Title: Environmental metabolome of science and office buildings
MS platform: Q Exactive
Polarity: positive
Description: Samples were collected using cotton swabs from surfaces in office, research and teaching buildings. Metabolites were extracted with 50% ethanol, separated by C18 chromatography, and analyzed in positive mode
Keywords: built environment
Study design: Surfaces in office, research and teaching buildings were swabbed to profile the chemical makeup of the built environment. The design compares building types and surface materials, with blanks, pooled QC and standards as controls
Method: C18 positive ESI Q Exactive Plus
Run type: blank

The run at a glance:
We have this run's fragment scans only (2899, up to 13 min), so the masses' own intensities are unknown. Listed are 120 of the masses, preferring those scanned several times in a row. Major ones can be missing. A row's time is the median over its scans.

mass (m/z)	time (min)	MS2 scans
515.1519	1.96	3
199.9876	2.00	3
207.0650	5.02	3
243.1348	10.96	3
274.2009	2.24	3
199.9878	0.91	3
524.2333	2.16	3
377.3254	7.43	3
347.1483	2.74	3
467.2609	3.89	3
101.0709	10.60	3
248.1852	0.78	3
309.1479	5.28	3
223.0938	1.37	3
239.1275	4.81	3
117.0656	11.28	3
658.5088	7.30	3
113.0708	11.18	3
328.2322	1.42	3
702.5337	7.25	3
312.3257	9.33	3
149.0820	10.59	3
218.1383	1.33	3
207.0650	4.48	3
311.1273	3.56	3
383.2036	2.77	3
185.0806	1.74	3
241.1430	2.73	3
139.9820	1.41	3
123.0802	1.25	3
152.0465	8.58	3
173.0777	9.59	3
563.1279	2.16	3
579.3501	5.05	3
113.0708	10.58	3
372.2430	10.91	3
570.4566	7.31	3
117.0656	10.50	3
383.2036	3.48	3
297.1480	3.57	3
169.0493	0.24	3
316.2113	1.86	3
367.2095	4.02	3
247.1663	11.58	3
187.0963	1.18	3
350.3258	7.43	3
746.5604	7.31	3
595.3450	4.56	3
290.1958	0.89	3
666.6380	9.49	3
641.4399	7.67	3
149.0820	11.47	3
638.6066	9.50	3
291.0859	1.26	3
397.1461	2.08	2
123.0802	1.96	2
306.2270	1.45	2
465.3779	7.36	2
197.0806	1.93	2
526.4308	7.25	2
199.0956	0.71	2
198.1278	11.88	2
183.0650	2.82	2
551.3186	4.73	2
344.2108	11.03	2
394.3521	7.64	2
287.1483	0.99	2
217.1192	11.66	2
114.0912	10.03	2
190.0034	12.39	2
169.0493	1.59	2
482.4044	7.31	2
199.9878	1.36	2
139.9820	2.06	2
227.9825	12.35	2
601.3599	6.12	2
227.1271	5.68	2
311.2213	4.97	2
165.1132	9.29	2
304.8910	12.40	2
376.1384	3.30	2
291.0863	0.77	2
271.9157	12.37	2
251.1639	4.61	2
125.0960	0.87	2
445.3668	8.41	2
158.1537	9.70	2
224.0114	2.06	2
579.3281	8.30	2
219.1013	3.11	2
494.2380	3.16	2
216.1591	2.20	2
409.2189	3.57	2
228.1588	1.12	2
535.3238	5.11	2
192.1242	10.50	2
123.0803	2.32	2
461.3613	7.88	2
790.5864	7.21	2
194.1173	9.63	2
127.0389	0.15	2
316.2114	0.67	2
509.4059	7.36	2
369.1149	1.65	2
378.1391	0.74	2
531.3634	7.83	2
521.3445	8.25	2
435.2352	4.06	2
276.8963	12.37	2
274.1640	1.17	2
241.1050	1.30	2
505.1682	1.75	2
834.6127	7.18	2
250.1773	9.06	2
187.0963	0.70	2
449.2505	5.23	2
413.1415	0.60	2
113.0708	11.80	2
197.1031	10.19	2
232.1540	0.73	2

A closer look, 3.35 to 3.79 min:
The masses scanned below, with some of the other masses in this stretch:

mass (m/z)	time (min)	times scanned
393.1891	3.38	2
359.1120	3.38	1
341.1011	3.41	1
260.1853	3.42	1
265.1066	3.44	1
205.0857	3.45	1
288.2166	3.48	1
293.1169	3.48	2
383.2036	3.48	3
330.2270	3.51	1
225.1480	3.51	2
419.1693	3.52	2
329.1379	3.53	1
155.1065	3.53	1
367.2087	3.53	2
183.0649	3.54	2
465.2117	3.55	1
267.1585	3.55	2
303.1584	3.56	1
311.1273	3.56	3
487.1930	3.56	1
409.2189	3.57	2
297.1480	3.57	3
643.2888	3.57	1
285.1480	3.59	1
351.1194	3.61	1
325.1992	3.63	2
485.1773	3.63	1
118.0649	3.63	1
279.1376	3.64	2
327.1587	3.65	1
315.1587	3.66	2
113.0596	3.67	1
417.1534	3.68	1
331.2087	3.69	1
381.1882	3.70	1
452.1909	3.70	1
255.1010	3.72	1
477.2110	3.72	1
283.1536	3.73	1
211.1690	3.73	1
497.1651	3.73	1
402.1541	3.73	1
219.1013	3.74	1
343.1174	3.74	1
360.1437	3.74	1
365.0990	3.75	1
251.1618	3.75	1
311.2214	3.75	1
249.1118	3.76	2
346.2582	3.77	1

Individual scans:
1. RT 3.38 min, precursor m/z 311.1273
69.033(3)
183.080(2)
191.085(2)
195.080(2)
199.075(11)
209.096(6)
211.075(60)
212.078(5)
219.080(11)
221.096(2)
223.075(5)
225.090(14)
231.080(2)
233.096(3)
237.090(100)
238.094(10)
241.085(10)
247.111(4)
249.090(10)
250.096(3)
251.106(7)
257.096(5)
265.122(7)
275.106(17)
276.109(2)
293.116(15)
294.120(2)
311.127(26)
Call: Assigned ions: 237.090 C16H13O2+, 211.075 C14H11O2+. Composition C19H19O4+; not identified further.

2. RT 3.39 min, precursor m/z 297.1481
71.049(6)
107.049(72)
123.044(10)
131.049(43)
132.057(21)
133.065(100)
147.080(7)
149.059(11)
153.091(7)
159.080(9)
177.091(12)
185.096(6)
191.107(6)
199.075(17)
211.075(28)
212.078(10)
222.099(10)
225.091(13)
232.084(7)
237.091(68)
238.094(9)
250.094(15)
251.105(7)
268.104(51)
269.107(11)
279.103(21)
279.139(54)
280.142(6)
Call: Fragments: 237.091 C16H13O2+, 211.075 C14H11O2+, 199.075 C13H11O2+, 133.065 C9H9O+, 131.049 C9H7O+, 107.049 C7H7O+. Composition C19H21O3+; not identified further.

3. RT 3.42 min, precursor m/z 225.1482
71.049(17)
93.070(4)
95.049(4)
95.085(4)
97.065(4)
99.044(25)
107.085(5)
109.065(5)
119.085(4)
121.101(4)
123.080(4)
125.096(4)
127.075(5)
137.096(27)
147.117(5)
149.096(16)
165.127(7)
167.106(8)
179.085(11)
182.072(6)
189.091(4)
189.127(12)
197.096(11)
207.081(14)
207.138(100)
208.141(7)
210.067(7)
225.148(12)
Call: Assigned product ions: 207.138 C13H19O2+, 137.096 C9H13O+, 99.044 C5H7O2+. Composition C13H21O3+; not identified further.

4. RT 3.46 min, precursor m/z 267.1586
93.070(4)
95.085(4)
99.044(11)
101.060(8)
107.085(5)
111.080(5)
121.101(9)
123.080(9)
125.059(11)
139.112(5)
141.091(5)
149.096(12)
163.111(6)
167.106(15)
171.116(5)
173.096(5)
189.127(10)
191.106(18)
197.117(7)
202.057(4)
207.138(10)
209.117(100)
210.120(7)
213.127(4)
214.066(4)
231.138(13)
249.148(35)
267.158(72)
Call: Assigned ions: 249.148 C15H21O3+, 209.117 C12H17O3+. Composition C15H23O4+; not identified further.

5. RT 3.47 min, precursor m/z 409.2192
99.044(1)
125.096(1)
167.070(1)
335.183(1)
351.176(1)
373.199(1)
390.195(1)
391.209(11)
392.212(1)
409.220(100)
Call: Assigned product ions: 391.209 C20H32NaO6+, 351.176 C17H28NaO6+. Ion C20H34NaO7+, likely [M+Na]+ of C20H34O7; structure open.
Structure candidates for C20H34O7 [M+Na]+, most likely first:
- Rhodojaponin VI, CC1(O)CC23CC(O)C4(O)C(C(O)C(O)C4(C)C)C(C)(O)C2CCC1C3O (0.08)
- Kalmitoxin I, CC1(O)CC23C(O)C1CCC2C(C)(O)C1CC(O)C(C)(C)C1(O)C(O)C3O (0.06)
- other (0.86)

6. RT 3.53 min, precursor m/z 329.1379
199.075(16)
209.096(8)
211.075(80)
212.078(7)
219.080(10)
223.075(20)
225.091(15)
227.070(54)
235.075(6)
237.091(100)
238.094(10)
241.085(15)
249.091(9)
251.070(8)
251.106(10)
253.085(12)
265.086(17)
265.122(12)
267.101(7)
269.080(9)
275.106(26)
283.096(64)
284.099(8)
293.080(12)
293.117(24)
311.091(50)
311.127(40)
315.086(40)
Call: Fragment formulas: 283.096 C17H15O4+, 237.091 C16H13O2+, 227.070 C14H11O3+, 211.075 C14H11O2+. Composition C19H21O5+; not identified further.

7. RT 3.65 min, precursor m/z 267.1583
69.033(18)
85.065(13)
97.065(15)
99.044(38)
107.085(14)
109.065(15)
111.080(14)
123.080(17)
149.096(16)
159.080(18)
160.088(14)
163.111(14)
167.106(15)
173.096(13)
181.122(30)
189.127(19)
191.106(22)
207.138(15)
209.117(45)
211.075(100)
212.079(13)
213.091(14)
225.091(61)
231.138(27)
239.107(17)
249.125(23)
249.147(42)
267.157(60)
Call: Precursor loses 2 H2O to 231.138, C2H4O2 to 207.138. Composition C15H23O4+; not identified further. This scan alone may not settle the call.
Structure candidates, most likely first:
- CC1=COC2OC3(C)CCC4C(C)CCC1C24OO3 as [M+H]+ (0.07)
- Dihydroartemisinin, CC1CCC2C(C)C(O)OC3OC4(C)CCC1C32OO4 as [M+H-H2O]+ (0.06)
- other (0.87)

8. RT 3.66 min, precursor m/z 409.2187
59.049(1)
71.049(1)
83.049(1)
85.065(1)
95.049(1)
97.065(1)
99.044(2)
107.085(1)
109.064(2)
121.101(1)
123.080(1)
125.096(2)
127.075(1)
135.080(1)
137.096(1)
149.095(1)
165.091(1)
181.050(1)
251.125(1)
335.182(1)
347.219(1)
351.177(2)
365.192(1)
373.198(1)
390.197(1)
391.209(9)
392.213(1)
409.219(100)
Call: Precursor loses H2O to 391.209, 2 H2O to 373.198. Ion C20H34NaO7+, likely [M+Na]+ of C20H34O7; structure open.

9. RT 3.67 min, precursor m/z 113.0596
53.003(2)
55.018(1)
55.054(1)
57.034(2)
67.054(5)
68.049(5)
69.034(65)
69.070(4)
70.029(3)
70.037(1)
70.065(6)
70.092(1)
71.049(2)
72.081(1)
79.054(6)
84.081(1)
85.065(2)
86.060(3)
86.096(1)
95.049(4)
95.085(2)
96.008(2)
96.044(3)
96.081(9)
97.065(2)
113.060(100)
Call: Assigned ions: 69.070 C5H9+, 69.034 C4H5O+, 67.054 C5H7+. Tentatively (Hydroxyethyl)methacrylate, C=C(C)C(=O)OCCO (C6H10O3, [M+H-H2O]+).
Structure candidates for C6H10O3 [M+H-H2O]+, most likely first:
- (Hydroxyethyl)methacrylate, C=C(C)C(=O)OCCO (0.66)
- other (0.34)

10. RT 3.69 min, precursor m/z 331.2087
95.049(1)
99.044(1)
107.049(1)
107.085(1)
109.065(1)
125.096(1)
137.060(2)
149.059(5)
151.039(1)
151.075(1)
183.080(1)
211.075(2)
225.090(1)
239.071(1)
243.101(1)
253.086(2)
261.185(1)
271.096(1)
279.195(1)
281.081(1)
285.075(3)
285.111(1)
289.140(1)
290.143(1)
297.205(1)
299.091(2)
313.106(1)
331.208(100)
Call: Composition C15H32NaO6+; not identified further. Another ion of the same compound would help confirm this.

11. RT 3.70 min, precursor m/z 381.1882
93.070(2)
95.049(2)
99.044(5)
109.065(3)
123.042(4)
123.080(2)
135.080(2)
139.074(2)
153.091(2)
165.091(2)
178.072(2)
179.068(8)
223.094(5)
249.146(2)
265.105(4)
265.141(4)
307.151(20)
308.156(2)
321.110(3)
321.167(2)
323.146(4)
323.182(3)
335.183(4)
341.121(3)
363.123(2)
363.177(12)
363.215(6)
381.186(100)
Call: Precursor loses H2O to 363.177, CH2O2 to 335.183, C5H8O4 to 249.146. Peaks explained: 363.177 C18H28NaO6+, 323.146 C15H24NaO6+, 307.151 C15H24NaO5+, 223.094 C10H16NaO4+, 179.068 C8H12NaO3+, 99.044 C5H7O2+. Tentative composition C18H30NaO7+.

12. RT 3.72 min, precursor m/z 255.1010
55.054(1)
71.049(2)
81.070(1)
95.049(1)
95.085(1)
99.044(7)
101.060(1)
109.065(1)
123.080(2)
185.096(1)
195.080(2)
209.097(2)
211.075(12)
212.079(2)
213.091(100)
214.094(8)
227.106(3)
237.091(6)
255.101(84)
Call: Peaks explained: 213.091 C14H13O2+, 211.075 C14H11O2+, 99.044 C5H7O2+. Composition C16H15O3+; not identified further.

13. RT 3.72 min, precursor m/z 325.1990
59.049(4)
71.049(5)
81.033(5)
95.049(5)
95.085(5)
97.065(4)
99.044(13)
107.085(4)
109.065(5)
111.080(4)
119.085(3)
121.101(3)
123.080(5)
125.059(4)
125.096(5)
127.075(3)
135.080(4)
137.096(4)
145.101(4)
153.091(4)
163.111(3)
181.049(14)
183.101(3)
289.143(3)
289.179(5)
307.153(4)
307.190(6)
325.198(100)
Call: Precursor loses H2O to 307.190. Low-mass fragments fit 125.096 C8H13O+, 123.080 C8H11O+, 109.065 C7H9O+, 99.044 C5H7O2+, 95.049 C6H7O+. Formula: undetermined. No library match.

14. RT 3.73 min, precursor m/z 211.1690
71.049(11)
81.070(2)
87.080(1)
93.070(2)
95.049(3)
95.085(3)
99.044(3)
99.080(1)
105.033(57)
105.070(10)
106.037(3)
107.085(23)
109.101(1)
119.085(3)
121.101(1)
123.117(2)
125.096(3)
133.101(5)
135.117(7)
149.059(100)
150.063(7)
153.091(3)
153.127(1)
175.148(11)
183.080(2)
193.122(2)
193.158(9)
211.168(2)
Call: Precursor loses 2 H2O to 175.148. Assigned ions: 193.158 C13H21O+, 175.148 C13H19+, 135.117 C10H15+, 107.085 C8H11+, 105.070 C8H9+, 71.049 C4H7O+. Ion C13H23O2+, likely [M+H]+ of C13H22O2; structure open.

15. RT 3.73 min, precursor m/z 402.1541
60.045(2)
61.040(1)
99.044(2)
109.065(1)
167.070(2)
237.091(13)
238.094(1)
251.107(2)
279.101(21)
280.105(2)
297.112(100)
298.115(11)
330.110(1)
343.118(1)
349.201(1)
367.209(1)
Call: Peaks explained: 297.112 C18H17O4+, 279.101 C18H15O3+, 237.091 C16H13O2+. Tentative composition C21H24NO7+.

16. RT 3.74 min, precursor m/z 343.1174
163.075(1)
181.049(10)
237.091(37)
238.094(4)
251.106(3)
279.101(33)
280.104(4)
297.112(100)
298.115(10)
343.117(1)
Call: Likely metal adduct ion.

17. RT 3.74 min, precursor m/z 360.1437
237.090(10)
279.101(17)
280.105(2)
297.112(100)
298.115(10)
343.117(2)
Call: Peaks explained: 297.112 C18H17O4+, 279.101 C18H15O3+, 237.090 C16H13O2+. Composition C19H22NO6+; not identified further.

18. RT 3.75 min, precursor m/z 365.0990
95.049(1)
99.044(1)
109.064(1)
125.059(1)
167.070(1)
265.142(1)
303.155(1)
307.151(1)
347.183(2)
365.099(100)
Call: Composition C19H18NaO6+; not identified further. Another ion of the same compound would help confirm this.

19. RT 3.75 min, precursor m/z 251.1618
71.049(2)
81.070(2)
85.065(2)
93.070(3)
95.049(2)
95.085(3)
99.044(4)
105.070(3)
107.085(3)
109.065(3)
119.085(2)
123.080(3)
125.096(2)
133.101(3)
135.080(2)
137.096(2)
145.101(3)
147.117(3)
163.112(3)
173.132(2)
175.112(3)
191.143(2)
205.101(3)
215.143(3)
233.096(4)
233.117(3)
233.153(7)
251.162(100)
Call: Low-mass fragments fit 125.096 C8H13O+, 99.044 C5H7O2+, 95.085 C7H11+, 85.065 C5H9O+, 81.070 C6H9+. Formula: undetermined. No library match.

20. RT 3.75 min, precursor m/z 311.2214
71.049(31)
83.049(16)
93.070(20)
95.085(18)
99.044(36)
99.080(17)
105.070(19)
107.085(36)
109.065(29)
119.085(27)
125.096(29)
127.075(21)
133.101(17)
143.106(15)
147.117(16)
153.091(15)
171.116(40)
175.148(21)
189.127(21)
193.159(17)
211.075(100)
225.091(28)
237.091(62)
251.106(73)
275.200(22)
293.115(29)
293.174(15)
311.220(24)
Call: Precursor loses 2 H2O to 275.200. Fragments: 171.116 C13H15+, 107.085 C8H11+, 99.044 C5H7O2+, 71.049 C4H7O+. Composition C18H31O4+; not identified further.

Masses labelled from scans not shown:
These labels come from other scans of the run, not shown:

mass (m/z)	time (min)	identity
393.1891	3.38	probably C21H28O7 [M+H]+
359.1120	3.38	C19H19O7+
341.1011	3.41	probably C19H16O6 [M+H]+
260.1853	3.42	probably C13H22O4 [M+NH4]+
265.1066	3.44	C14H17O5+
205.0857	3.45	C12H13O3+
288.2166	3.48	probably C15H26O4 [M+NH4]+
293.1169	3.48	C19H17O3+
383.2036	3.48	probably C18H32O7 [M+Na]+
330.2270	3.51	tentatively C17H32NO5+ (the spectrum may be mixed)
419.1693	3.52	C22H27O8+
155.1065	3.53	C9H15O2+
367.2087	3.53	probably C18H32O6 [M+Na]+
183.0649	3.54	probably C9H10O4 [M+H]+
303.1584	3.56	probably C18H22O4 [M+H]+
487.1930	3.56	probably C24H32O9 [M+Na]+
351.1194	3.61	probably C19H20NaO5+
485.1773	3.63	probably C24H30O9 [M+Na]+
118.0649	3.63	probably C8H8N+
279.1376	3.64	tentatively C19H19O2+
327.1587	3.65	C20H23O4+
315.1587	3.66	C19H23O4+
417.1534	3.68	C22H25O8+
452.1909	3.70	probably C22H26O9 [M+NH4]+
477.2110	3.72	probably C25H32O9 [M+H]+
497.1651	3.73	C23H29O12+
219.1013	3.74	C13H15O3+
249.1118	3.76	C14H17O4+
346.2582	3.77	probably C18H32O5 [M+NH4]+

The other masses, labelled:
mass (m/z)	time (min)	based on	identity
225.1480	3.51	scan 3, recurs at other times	C13H21O3+ (perhaps background, or a peak's tail)
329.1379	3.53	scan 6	C19H21O5+
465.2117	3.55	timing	probably [M+H]+ of the molecule that gives 487.1930 (C24H32O9)
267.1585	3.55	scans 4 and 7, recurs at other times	C15H23O4+ (perhaps background, or a peak's tail)
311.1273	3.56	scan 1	C19H19O4+
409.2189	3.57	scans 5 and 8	probably C20H34O7 [M+Na]+
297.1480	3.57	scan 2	C19H21O3+
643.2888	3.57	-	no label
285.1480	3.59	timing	probably [M+H-H2O]+ of the molecule that gives 303.1584 (C18H22O4)
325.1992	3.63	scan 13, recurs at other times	no label (perhaps background, or a peak's tail)
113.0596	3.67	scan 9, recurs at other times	tentatively (Hydroxyethyl)methacrylate, C6H10O3 [M+H-H2O]+, usually a lab contaminant (perhaps background, or a peak's tail)
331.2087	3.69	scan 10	probably C15H32NaO6+
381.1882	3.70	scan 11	tentatively C18H30NaO7+
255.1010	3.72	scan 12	C16H15O3+
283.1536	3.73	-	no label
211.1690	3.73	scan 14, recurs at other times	probably C13H22O2 [M+H]+ (perhaps background, or a peak's tail)
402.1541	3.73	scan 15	tentatively C21H24NO7+
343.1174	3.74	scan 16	probably a metal adduct ion
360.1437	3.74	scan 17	C19H22NO6+
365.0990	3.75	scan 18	probably C19H18NaO6+
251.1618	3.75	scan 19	no label
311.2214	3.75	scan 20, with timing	probably [M+H-H2O]+ of the molecule that gives 346.2582 (C18H32O5)

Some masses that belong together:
- At 3.56 min, 2 masses probably come from one molecule, C18H22O4: 303.1584 [M+H]+ and 285.1480 [M+H-H2O]+.
- At 3.56 min, 2 masses probably come from one molecule, C24H32O9: 487.1930 [M+Na]+ and 465.2117 [M+H]+.
- At 3.77 min, 2 masses probably come from one molecule, C18H32O5: 346.2582 [M+NH4]+ and 311.2214 [M+H-H2O]+.